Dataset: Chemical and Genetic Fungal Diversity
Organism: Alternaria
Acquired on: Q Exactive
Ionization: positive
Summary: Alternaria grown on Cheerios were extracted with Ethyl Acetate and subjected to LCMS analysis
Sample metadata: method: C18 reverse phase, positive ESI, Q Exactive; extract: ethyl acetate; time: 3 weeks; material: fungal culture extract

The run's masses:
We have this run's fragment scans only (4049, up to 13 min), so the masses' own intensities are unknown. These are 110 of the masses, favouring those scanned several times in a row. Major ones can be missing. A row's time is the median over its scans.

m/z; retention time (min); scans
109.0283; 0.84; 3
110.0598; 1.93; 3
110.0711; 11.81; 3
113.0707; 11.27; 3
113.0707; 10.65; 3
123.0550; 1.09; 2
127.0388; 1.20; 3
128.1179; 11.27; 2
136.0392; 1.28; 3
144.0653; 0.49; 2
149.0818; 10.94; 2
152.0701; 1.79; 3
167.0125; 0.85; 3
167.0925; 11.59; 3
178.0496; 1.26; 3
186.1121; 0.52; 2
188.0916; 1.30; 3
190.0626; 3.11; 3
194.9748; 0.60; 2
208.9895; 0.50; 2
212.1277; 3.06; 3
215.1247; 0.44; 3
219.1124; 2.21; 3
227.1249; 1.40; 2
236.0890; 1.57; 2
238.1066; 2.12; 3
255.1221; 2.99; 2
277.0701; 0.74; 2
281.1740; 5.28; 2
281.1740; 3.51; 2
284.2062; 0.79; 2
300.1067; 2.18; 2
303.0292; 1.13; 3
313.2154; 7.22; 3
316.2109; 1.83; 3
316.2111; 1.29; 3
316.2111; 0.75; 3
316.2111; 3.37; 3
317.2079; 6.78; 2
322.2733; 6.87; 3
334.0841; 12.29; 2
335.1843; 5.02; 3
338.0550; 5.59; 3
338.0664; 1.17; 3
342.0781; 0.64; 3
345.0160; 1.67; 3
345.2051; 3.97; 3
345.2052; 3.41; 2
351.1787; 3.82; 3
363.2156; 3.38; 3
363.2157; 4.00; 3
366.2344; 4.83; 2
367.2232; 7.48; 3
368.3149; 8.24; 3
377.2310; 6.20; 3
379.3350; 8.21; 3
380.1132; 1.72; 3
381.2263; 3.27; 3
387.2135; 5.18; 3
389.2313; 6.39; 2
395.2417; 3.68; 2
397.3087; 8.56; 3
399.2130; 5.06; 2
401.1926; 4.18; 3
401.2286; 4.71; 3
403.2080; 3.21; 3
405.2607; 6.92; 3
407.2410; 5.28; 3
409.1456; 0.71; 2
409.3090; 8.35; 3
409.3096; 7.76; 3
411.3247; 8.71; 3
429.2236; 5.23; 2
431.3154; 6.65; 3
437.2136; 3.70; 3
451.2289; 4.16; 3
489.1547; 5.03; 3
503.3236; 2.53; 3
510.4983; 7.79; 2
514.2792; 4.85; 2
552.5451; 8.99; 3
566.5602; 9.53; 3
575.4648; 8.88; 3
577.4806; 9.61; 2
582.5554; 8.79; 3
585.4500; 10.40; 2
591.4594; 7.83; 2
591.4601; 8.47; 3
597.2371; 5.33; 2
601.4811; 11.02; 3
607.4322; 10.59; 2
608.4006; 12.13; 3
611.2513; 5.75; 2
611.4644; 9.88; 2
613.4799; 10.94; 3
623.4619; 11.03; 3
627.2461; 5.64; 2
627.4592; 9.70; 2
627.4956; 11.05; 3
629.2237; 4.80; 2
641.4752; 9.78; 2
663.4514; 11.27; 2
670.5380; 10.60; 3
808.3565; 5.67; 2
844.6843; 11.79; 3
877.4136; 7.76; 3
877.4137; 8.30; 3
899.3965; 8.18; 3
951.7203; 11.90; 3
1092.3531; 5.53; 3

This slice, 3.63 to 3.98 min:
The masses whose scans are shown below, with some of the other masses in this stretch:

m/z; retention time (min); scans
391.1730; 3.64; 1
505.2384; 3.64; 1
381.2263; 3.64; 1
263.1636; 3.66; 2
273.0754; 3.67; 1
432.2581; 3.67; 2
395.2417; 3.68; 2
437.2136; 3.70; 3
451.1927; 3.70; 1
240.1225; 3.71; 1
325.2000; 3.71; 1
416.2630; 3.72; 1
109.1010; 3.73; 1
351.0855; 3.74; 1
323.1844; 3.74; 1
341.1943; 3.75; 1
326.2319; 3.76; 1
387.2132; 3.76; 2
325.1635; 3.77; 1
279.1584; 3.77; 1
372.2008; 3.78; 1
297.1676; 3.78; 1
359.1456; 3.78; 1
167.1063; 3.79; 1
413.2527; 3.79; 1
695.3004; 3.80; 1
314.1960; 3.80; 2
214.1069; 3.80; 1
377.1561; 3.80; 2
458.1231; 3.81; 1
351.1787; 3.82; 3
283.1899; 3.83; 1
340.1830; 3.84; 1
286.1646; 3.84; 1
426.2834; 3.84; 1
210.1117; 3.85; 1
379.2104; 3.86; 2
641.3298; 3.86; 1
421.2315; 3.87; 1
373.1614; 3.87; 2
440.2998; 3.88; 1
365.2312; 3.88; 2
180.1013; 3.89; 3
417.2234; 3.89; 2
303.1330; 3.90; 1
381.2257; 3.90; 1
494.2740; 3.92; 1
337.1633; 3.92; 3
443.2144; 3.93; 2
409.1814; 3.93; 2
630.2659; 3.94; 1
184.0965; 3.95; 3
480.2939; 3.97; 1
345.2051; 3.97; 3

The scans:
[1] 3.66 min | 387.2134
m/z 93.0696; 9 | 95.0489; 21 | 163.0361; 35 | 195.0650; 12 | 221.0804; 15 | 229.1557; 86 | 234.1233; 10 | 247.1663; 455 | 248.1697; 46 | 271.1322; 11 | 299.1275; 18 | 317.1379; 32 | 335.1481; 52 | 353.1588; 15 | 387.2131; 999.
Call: Likely formula C21H32O5 ([M+Na]+, ion C21H32NaO5+). Estimated probability 0.82.
Annotated peaks:
95.0489 = C6H7O+
163.0361 = C7H8NaO3+
229.1557 = C14H22NaO+
247.1663 = C14H24NaO2+
387.2131 = precursor

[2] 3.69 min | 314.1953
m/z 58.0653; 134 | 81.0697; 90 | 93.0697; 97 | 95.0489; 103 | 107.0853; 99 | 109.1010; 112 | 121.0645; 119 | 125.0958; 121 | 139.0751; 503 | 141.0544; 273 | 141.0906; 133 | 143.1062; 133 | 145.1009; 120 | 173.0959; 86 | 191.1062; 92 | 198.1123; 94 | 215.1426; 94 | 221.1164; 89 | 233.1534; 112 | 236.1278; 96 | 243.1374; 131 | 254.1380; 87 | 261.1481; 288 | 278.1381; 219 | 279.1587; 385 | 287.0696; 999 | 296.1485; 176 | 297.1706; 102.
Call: Best ion formula, uncertain: C16H28NO5+. Estimated probability 0.73.
Annotated peaks:
81.0697 = C6H9+
93.0697 = C7H9+
95.0489 = C6H7O+
107.0853 = C8H11+
109.1010 = C8H13+
121.0645 = C8H9O+
125.0958 = C8H13O+
139.0751 = C8H11O2+
141.0544 = C7H9O3+
141.0906 = C8H13O2+
143.1062 = C8H15O2+
145.1009 = C11H13+
198.1123 = C10H16NO3+
215.1426 = C15H19O+
221.1164 = C13H17O3+
233.1534 = C15H21O2+
236.1278 = C13H18NO3+
243.1374 = C16H19O2+
254.1380 = C13H20NO4+
261.1481 = C16H21O3+
279.1587 = C16H23O4+

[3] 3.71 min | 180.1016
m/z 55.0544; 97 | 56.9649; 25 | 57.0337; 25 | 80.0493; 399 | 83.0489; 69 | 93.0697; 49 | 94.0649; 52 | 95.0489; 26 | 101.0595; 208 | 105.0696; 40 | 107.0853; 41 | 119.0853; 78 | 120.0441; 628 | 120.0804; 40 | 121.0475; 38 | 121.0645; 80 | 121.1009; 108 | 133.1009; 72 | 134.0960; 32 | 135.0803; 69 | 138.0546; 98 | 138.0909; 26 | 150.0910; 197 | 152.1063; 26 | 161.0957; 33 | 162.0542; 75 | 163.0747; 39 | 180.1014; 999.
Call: Ion formula C10H14NO2+; adduct and structure open. Estimated probability 0.99.
Annotated peaks:
55.0544 = C4H7+
80.0493 = C5H6N+
83.0489 = C5H7O+
93.0697 = C7H9+
94.0649 = C6H8N+
95.0489 = C6H7O+
101.0595 = C5H9O2+
105.0696 = C8H9+
107.0853 = C8H11+
119.0853 = C9H11+
120.0441 = C7H6NO+
120.0804 = C8H10N+
121.0645 = C8H9O+
134.0960 = C9H12N+
135.0803 = C9H11O+
138.0546 = C7H8NO2+
138.0909 = C8H12NO+
150.0910 = C9H12NO+
152.1063 = C9H14NO+
163.0747 = C10H11O2+
180.1014 = precursor

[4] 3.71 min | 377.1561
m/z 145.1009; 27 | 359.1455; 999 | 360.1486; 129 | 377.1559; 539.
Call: Likely formula C18H26O7 ([M+Na]+, ion C18H26NaO7+). Estimated probability 0.94.
Annotated peaks:
359.1455 = C18H24NaO6+
377.1559 = precursor

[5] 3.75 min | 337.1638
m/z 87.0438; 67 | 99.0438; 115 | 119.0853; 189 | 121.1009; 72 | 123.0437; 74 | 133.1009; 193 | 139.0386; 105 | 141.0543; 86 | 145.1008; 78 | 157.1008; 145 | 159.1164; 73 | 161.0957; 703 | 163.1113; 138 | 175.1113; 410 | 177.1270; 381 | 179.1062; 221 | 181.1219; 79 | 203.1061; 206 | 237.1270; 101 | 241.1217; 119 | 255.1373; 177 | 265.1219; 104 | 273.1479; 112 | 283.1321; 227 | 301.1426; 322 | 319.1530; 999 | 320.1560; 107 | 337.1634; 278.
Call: Ion formula C18H25O6+; adduct and structure open. Estimated probability 0.99.
Annotated peaks:
87.0438 = C4H7O2+
99.0438 = C5H7O2+
119.0853 = C9H11+
123.0437 = C7H7O2+
133.1009 = C10H13+
139.0386 = C7H7O3+
141.0543 = C7H9O3+
145.1008 = C11H13+
157.1008 = C12H13+
159.1164 = C12H15+
161.0957 = C11H13O+
163.1113 = C11H15O+
175.1113 = C12H15O+
177.1270 = C12H17O+
179.1062 = C11H15O2+
181.1219 = C11H17O2+
203.1061 = C13H15O2+
237.1270 = C17H17O+
241.1217 = C16H17O2+
255.1373 = C17H19O2+
265.1219 = C18H17O2+
273.1479 = C17H21O3+
283.1321 = C18H19O3+
301.1426 = C18H21O4+
319.1530 = C18H23O5+
337.1634 = precursor

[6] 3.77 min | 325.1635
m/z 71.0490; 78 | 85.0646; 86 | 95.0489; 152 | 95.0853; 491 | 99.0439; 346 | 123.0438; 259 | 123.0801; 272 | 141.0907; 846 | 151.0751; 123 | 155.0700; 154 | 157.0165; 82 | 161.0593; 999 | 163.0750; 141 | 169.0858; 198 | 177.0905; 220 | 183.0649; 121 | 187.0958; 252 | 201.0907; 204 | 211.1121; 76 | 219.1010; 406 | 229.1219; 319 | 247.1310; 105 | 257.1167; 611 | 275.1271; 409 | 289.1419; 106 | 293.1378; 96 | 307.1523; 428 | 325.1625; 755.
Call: Ion formula C17H25O6+; adduct and structure open. Estimated probability 0.99.
Annotated peaks:
71.0490 = C4H7O+
85.0646 = C5H9O+
95.0489 = C6H7O+
95.0853 = C7H11+
99.0439 = C5H7O2+
123.0438 = C7H7O2+
123.0801 = C8H11O+
141.0907 = C8H13O2+
151.0751 = C9H11O2+
155.0700 = C8H11O3+
161.0593 = C10H9O2+
163.0750 = C10H11O2+
169.0858 = C9H13O3+
177.0905 = C11H13O2+
183.0649 = C9H11O4+
187.0958 = C9H15O4+
211.1121 = C15H15O+
219.1010 = C13H15O3+
229.1219 = C15H17O2+
257.1167 = C16H17O3+
275.1271 = C16H19O4+
289.1419 = C17H21O4+
293.1378 = C16H21O5+
307.1523 = C17H23O5+
325.1625 = precursor

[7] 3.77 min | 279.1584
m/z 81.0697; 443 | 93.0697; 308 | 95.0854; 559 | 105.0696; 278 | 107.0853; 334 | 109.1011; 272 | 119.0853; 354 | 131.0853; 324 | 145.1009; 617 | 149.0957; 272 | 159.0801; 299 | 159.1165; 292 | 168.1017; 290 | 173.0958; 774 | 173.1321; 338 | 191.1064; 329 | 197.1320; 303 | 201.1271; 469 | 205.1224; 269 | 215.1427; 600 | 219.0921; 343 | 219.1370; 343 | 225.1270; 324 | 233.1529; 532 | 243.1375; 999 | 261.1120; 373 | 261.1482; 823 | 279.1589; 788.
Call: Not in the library, but it fragments like parthenolide (C=C1C(=O)OC2C1CCC(C)=CCCC1(C)OC21) offset by +30.0106 = +CH2O. (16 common, 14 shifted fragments) That gives C16H22O4 ([M+H]+). Treat the relationship as a lead only.
Annotated peaks:
81.0697 = C6H9+
93.0697 = C7H9+
95.0854 = C7H11+
105.0696 = C8H9+
107.0853 = C8H11+
109.1011 = C8H13+
119.0853 = C9H11+
131.0853 = C10H11+
145.1009 = C11H13+
149.0957 = C10H13O+
159.0801 = C11H11O+
159.1165 = C12H15+
173.0958 = C12H13O+
191.1064 = C12H15O2+
201.1271 = C14H17O+
205.1224 = C13H17O2+
215.1427 = C15H19O+
219.1370 = C14H19O2+
225.1270 = C16H17O+
233.1529 = C15H21O2+
243.1375 = C16H19O2+
261.1482 = C16H21O3+
279.1589 = precursor

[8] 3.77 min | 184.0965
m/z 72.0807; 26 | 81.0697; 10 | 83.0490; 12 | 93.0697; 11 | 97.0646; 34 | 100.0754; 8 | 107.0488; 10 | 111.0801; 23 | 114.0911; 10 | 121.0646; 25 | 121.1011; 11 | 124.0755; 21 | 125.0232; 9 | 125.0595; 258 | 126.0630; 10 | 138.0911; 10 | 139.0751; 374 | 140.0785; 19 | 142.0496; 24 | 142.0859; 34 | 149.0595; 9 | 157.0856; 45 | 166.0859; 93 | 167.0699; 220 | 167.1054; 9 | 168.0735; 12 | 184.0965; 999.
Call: Likely formula C9H13NO3 ([M+H]+, ion C9H14NO3+). Estimated probability 0.93.
Annotated peaks:
72.0807 = C4H10N+
97.0646 = C6H9O+
111.0801 = C7H11O+
121.0646 = C8H9O+
124.0755 = C7H10NO+
125.0595 = C7H9O2+
139.0751 = C8H11O2+
142.0496 = C6H8NO3+
142.0859 = C7H12NO2+
157.0856 = C8H13O3+
166.0859 = C9H12NO2+
167.0699 = C9H11O3+
184.0965 = precursor
Structure candidates for C9H13NO3 [M+H]+, most likely first:
3-Aipta, CC(=O)C1=C(O)C(C(C)C)NC1=O (0.15)
other (0.85)

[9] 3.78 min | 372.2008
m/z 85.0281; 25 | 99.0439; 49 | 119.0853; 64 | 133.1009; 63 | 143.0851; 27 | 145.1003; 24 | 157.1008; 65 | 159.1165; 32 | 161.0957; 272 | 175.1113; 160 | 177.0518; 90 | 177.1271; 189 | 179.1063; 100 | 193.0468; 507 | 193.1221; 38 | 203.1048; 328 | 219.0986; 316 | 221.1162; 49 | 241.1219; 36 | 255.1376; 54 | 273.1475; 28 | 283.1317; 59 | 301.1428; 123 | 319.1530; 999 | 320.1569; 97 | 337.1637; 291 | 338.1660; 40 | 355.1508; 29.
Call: Comes out with scan 4, and together they fit one molecule, C18H26O7, as [M+Na]+ there and [M+NH4]+ here. That would make the ion C18H30NO7+.
Annotated peaks:
99.0439 = C5H7O2+
119.0853 = C9H11+
133.1009 = C10H13+
157.1008 = C12H13+
161.0957 = C11H13O+
175.1113 = C12H15O+
177.1271 = C12H17O+
179.1063 = C11H15O2+
221.1162 = C13H17O3+
255.1376 = C17H19O2+
283.1317 = C18H19O3+
301.1428 = C18H21O4+
319.1530 = C18H23O5+
337.1637 = C18H25O6+

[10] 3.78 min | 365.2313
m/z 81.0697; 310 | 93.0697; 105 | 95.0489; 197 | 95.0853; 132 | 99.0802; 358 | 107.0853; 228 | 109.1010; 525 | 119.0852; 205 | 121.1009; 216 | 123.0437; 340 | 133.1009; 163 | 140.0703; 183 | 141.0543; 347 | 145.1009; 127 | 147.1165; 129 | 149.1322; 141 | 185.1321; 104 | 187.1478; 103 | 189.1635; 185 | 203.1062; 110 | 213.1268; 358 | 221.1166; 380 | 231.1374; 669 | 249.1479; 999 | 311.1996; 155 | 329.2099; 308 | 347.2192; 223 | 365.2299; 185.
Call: Ion formula C21H33O5+; adduct and structure open. Estimated probability 1.00. Likely class: Prenol lipids.
Annotated peaks:
81.0697 = C6H9+
93.0697 = C7H9+
95.0489 = C6H7O+
95.0853 = C7H11+
99.0802 = C6H11O+
107.0853 = C8H11+
109.1010 = C8H13+
119.0852 = C9H11+
123.0437 = C7H7O2+
133.1009 = C10H13+
141.0543 = C7H9O3+
145.1009 = C11H13+
147.1165 = C11H15+
149.1322 = C11H17+
185.1321 = C14H17+
187.1478 = C14H19+
189.1635 = C14H21+
203.1062 = C13H15O2+
221.1166 = C13H17O3+
231.1374 = C15H19O2+
249.1479 = C15H21O3+
311.1996 = C21H27O2+
329.2099 = C21H29O3+
365.2299 = precursor

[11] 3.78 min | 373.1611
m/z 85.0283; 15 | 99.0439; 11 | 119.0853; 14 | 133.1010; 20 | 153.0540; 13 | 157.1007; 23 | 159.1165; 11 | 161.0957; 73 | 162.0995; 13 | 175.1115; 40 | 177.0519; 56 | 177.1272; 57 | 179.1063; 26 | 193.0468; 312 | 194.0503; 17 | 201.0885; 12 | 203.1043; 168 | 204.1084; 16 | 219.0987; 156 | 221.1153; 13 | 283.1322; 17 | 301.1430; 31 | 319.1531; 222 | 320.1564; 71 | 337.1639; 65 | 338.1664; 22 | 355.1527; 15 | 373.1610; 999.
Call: Likely formula C19H26O6 ([M+Na]+, ion C19H26NaO6+). Estimated probability 0.93.
Annotated peaks:
85.0283 = C4H5O2+
119.0853 = C9H11+
133.1010 = C10H13+
153.0540 = C8H9O3+
157.1007 = C12H13+
161.0957 = C11H13O+
175.1115 = C12H15O+
177.0519 = C8H10NaO3+
177.1272 = C12H17O+
179.1063 = C11H15O2+
193.0468 = C8H10NaO4+
203.1043 = C11H16NaO2+
219.0987 = C11H16NaO3+
221.1153 = C11H18NaO3+
283.1322 = C18H19O3+
301.1430 = C18H21O4+
319.1531 = C18H23O5+
337.1639 = C18H25O6+
373.1610 = precursor

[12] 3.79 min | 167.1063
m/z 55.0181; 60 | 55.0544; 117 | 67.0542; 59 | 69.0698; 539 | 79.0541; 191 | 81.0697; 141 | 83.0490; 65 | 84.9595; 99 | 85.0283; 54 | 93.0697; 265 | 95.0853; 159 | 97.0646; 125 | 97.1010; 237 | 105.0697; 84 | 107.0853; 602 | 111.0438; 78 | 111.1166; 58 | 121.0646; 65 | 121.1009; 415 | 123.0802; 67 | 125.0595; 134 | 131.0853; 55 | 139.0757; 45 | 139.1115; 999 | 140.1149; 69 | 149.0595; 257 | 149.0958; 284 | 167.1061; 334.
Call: Ion formula C10H15O2+; adduct and structure open. Estimated probability 1.00.
Annotated peaks:
55.0181 = C3H3O+
55.0544 = C4H7+
67.0542 = C5H7+
69.0698 = C5H9+
79.0541 = C6H7+
81.0697 = C6H9+
83.0490 = C5H7O+
85.0283 = C4H5O2+
93.0697 = C7H9+
95.0853 = C7H11+
97.0646 = C6H9O+
97.1010 = C7H13+
105.0697 = C8H9+
107.0853 = C8H11+
111.0438 = C6H7O2+
111.1166 = C8H15+
121.0646 = C8H9O+
123.0802 = C8H11O+
125.0595 = C7H9O2+
131.0853 = C10H11+
139.0757 = C8H11O2+
139.1115 = C9H15O+
149.0958 = C10H13O+
167.1061 = precursor

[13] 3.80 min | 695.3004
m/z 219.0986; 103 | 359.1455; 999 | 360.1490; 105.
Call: Best ion formula, uncertain: C36H48NaO12+. This ion alone may not settle the call. Estimated probability 0.67.
Annotated peaks:
219.0986 = C11H16NaO3+
359.1455 = C18H24NaO6+

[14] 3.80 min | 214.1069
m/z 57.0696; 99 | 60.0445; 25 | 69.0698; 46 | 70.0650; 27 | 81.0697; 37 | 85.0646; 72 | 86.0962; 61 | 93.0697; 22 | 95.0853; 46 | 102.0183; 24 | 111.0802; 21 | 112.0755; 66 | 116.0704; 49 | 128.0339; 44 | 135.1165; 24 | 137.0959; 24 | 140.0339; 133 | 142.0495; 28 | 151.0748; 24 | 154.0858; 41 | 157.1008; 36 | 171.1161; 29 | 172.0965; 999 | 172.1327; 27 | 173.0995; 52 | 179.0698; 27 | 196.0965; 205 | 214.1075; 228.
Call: Likely formula C10H15NO4 ([M+H]+, ion C10H16NO4+). Estimated probability 0.93.
Annotated peaks:
57.0696 = C4H9+
69.0698 = C5H9+
85.0646 = C5H9O+
86.0962 = C5H12N+
95.0853 = C7H11+
112.0755 = C6H10NO+
116.0704 = C5H10NO2+
128.0339 = C5H6NO3+
140.0339 = C6H6NO3+
154.0858 = C8H12NO2+
172.0965 = C8H14NO3+
196.0965 = C10H14NO3+
214.1075 = precursor

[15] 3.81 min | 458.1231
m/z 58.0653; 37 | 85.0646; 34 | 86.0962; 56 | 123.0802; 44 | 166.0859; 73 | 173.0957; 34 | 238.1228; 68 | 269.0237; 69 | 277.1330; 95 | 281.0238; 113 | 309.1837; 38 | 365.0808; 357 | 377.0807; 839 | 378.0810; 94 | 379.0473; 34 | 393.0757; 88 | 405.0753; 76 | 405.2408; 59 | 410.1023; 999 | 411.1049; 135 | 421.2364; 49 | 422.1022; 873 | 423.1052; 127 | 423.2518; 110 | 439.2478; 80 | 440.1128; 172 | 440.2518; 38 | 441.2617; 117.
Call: Best ion formula, uncertain: C21H25NNaO7S+. This ion alone may not settle the call. Estimated probability 0.52.
Annotated peaks:
86.0962 = C5H12N+
123.0802 = C8H11O+
166.0859 = C9H12NO2+
269.0237 = C13H10NaO3S+
281.0238 = C14H10NaO3S+
365.0808 = C19H18NaO4S+
410.1023 = C20H21NNaO5S+
440.1128 = C21H23NNaO6S+

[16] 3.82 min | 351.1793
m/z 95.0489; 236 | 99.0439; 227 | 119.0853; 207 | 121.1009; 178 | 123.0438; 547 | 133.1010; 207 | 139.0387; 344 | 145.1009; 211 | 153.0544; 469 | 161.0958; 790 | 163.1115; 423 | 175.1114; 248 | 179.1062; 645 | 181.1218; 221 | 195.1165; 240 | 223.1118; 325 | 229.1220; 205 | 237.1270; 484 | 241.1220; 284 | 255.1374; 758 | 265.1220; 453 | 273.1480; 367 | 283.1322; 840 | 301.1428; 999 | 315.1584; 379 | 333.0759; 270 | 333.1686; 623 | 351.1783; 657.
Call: Appears at about the same time as scan 11, and the two masses fit one molecule, C19H26O6, as [M+Na]+ there and [M+H]+ here. That would make the ion C19H27O6+.
Annotated peaks:
95.0489 = C6H7O+
99.0439 = C5H7O2+
119.0853 = C9H11+
123.0438 = C7H7O2+
133.1010 = C10H13+
139.0387 = C7H7O3+
145.1009 = C11H13+
153.0544 = C8H9O3+
161.0958 = C11H13O+
163.1115 = C11H15O+
175.1114 = C12H15O+
179.1062 = C11H15O2+
181.1218 = C11H17O2+
223.1118 = C16H15O+
229.1220 = C15H17O2+
237.1270 = C17H17O+
241.1220 = C16H17O2+
255.1374 = C17H19O2+
265.1220 = C18H17O2+
273.1480 = C17H21O3+
283.1322 = C18H19O3+
301.1428 = C18H21O4+
315.1584 = C19H23O4+
333.1686 = C19H25O5+
351.1783 = precursor
Structure candidates for C19H26O6 [M+H]+, most likely first:
COC(=O)C(C)=CCCC(C)=CCC1(CC(=O)O)CC(=O)CCC1=O (0.07)
C=C(CCC(=O)O)C1CCC2(C)OC3=C(CC12)C(=O)C(OC)CC3O (in silico) (0.03)
other (0.90)

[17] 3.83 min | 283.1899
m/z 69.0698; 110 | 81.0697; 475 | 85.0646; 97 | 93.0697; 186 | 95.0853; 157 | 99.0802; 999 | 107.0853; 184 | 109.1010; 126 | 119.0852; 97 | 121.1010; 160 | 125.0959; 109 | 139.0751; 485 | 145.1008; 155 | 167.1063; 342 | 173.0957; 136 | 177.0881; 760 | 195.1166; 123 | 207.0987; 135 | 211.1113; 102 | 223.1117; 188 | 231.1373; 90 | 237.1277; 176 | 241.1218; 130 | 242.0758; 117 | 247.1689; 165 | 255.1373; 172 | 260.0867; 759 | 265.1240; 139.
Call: Ion formula C16H27O4+; adduct and structure open. Estimated probability 0.95.
Annotated peaks:
69.0698 = C5H9+
81.0697 = C6H9+
85.0646 = C5H9O+
93.0697 = C7H9+
95.0853 = C7H11+
99.0802 = C6H11O+
107.0853 = C8H11+
109.1010 = C8H13+
119.0852 = C9H11+
125.0959 = C8H13O+
139.0751 = C8H11O2+
145.1008 = C11H13+
167.1063 = C10H15O2+
195.1166 = C15H15+
231.1373 = C15H19O2+
247.1689 = C16H23O2+

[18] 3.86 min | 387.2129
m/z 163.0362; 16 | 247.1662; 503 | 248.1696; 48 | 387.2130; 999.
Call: Likely formula C21H32O5 ([M+Na]+, ion C21H32NaO5+). Estimated probability 0.98.
Annotated peaks:
247.1662 = C14H24NaO2+
387.2130 = precursor
Structure candidates for C21H32O5 [M+Na]+, most likely first:
Talarolutin B, CC1CC(=O)C2=C(O1)OC1(C)CCC3C(C)(C)C(O)CC(O)C3(C)C1C2 (0.22)
Tricycloalternarene 6a, CC(CCC(O)C(C)(C)O)C1=CCC2(C)OC3=C(CC12)C(=O)CCC3O (0.11)
Tricycloalternarene E, CC(CO)CCCC(C)C1=CCC2(C)OC3=C(CC12O)C(=O)C(O)CC3 (0.11)
Tricycloalternarene 6b, CC(CCC(O)C(C)(C)O)C1=CCC2(C)OC3=C(CC12)C(=O)C(O)CC3 (0.08)
other (0.48)

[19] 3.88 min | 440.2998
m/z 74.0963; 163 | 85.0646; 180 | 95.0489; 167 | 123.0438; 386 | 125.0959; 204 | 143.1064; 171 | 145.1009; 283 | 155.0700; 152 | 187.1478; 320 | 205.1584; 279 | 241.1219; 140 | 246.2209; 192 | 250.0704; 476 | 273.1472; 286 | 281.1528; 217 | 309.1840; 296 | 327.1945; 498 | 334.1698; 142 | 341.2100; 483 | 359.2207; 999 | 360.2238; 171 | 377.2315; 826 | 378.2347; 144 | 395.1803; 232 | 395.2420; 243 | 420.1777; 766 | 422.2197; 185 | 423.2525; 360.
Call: Likely formula C24H38O6 ([M+NH4]+, ion C24H42NO6+). Estimated probability 0.96. Likely class: Prenol lipids.
Annotated peaks:
85.0646 = C5H9O+
95.0489 = C6H7O+
123.0438 = C7H7O2+
125.0959 = C8H13O+
143.1064 = C8H15O2+
145.1009 = C11H13+
155.0700 = C8H11O3+
187.1478 = C14H19+
205.1584 = C14H21O+
241.1219 = C16H17O2+
246.2209 = C17H28N+
309.1840 = C21H25O2+
327.1945 = C21H27O3+
341.2100 = C22H29O3+
359.2207 = C22H31O4+
377.2315 = C22H33O5+
395.2420 = C22H35O6+

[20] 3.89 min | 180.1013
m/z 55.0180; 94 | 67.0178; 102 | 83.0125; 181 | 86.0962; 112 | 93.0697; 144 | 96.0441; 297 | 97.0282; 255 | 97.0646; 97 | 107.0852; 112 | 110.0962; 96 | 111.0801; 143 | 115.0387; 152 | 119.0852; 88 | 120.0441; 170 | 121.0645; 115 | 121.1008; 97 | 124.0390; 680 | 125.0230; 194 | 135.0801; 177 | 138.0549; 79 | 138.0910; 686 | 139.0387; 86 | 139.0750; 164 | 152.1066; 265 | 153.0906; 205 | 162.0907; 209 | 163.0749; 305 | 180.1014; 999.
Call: Best ion formula, uncertain: C10H14NO2+. Estimated probability 0.87.
Annotated peaks:
55.0180 = C3H3O+
67.0178 = C4H3O+
83.0125 = C4H3O2+
93.0697 = C7H9+
96.0441 = C5H6NO+
97.0282 = C5H5O2+
97.0646 = C6H9O+
107.0852 = C8H11+
110.0962 = C7H12N+
111.0801 = C7H11O+
119.0852 = C9H11+
120.0441 = C7H6NO+
121.0645 = C8H9O+
124.0390 = C6H6NO2+
135.0801 = C9H11O+
138.0549 = C7H8NO2+
138.0910 = C8H12NO+
139.0750 = C8H11O2+
152.1066 = C9H14NO+
153.0906 = C9H13O2+
162.0907 = C10H12NO+
163.0749 = C10H11O2+
180.1014 = precursor

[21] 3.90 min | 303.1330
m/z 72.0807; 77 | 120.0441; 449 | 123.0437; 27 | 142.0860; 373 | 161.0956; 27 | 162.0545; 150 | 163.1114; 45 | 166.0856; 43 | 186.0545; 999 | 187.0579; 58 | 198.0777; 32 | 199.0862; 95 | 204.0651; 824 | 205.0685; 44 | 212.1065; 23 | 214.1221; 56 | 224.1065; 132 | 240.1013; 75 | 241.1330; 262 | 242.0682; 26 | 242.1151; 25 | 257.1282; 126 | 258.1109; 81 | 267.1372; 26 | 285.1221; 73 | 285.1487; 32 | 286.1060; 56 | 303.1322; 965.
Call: Likely formula C16H18N2O4 ([M+H]+, ion C16H19N2O4+). Estimated probability 0.81.
Annotated peaks:
72.0807 = C4H10N+
120.0441 = C7H6NO+
142.0860 = C7H12NO2+
162.0545 = C9H8NO2+
163.1114 = C11H15O+
166.0856 = C9H12NO2+
186.0545 = C11H8NO2+
199.0862 = C12H11N2O+
204.0651 = C11H10NO3+
214.1221 = C14H16NO+
224.1065 = C15H14NO+
240.1013 = C15H14NO2+
241.1330 = C15H17N2O+
257.1282 = C15H17N2O2+
285.1221 = C16H17N2O3+
286.1060 = C16H16NO4+
303.1322 = precursor

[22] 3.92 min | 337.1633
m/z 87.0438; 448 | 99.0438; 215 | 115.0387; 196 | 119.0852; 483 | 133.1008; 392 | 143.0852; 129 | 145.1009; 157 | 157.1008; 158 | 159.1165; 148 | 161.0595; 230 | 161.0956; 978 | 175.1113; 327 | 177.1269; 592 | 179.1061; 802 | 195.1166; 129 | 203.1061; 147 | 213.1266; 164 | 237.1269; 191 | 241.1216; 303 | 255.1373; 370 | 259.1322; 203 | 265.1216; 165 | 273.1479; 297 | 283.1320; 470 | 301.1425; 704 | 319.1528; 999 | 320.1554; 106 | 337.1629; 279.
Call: Ion formula C18H25O6+; adduct and structure open. Estimated probability 0.99.
Annotated peaks:
87.0438 = C4H7O2+
99.0438 = C5H7O2+
115.0387 = C5H7O3+
119.0852 = C9H11+
133.1008 = C10H13+
143.0852 = C11H11+
145.1009 = C11H13+
157.1008 = C12H13+
159.1165 = C12H15+
161.0595 = C10H9O2+
161.0956 = C11H13O+
175.1113 = C12H15O+
177.1269 = C12H17O+
179.1061 = C11H15O2+
195.1166 = C15H15+
203.1061 = C13H15O2+
213.1266 = C15H17O+
237.1269 = C17H17O+
241.1216 = C16H17O2+
255.1373 = C17H19O2+
259.1322 = C16H19O3+
265.1216 = C18H17O2+
273.1479 = C17H21O3+
283.1320 = C18H19O3+
301.1425 = C18H21O4+
319.1528 = C18H23O5+
337.1629 = precursor

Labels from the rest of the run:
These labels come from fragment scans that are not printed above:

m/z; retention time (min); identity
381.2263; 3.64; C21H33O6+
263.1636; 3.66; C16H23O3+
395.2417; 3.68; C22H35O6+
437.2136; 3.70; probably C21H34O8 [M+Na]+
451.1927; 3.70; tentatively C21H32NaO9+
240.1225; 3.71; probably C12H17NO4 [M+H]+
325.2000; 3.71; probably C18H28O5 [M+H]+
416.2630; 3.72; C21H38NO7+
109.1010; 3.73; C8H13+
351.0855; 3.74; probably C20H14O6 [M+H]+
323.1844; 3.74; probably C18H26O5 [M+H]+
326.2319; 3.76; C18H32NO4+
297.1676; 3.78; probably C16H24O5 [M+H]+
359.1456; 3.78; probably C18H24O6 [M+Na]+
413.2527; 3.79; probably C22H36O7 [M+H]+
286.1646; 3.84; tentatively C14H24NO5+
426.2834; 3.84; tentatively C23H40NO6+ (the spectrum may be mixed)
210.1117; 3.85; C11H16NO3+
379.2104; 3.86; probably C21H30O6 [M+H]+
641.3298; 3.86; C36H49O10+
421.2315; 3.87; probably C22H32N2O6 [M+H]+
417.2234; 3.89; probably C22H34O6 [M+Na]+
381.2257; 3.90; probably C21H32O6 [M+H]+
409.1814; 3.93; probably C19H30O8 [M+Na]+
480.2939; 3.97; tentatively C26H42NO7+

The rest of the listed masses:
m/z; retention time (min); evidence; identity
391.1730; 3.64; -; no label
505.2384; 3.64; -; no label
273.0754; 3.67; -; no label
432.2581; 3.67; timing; probably [M+NH4]+ of the molecule that gives 437.2136 (C21H34O8)
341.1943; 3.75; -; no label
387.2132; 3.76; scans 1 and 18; probably C21H32O5 [M+Na]+
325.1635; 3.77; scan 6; C17H25O6+
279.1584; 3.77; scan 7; probably C16H22O4 [M+H]+
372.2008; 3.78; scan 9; probably C18H26O7 [M+NH4]+
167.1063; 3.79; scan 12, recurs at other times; C10H15O2+ (perhaps background, or a peak's tail)
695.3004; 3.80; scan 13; tentatively C36H48NaO12+
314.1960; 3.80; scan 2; tentatively C16H28NO5+
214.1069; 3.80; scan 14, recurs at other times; probably C10H15NO4 [M+H]+ (perhaps background, or a peak's tail)
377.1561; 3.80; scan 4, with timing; probably [M+Na]+ of the molecule that gives 372.2008 (C18H26O7)
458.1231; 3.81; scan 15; tentatively C21H25NNaO7S+
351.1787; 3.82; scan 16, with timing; probably [M+H]+ of the molecule that gives 373.1614 (C19H26O6)
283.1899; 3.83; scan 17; C16H27O4+
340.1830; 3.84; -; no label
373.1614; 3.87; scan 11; probably C19H26O6 [M+Na]+
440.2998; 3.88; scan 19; probably C24H38O6 [M+NH4]+
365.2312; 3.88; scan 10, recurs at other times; C21H33O5+ (perhaps background, or a peak's tail)
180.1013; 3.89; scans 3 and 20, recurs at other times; C10H14NO2+ (perhaps background, or a peak's tail)
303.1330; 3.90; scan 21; probably C16H18N2O4 [M+H]+
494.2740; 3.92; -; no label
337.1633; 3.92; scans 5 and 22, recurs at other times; C18H25O6+ (perhaps background, or a peak's tail)
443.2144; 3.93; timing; probably [M+Na]+ of the molecule that gives 421.2315 (C22H32N2O6)
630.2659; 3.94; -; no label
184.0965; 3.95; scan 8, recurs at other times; probably C9H13NO3 [M+H]+ (perhaps background, or a peak's tail)
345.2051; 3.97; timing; probably [M+H-2H2O]+ of the molecule that gives 381.2257 (C21H32O6)

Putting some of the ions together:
- At 3.70 min, 2 masses probably come from one molecule, C21H34O8: 437.2136 [M+Na]+ and 432.2581 [M+NH4]+.
- At 3.78 min, 2 masses probably come from one molecule, C18H26O7: 372.2008 [M+NH4]+ and 377.1561 [M+Na]+.
- At 3.87 min, 2 masses probably come from one molecule, C22H32N2O6: 421.2315 [M+H]+ and 443.2144 [M+Na]+.
- At 3.87 min, 2 masses probably come from one molecule, C19H26O6: 373.1614 [M+Na]+ and 351.1787 [M+H]+.
- At 3.90 min, 2 masses probably come from one molecule, C21H32O6: 381.2257 [M+H]+ and 345.2051 [M+H-2H2O]+.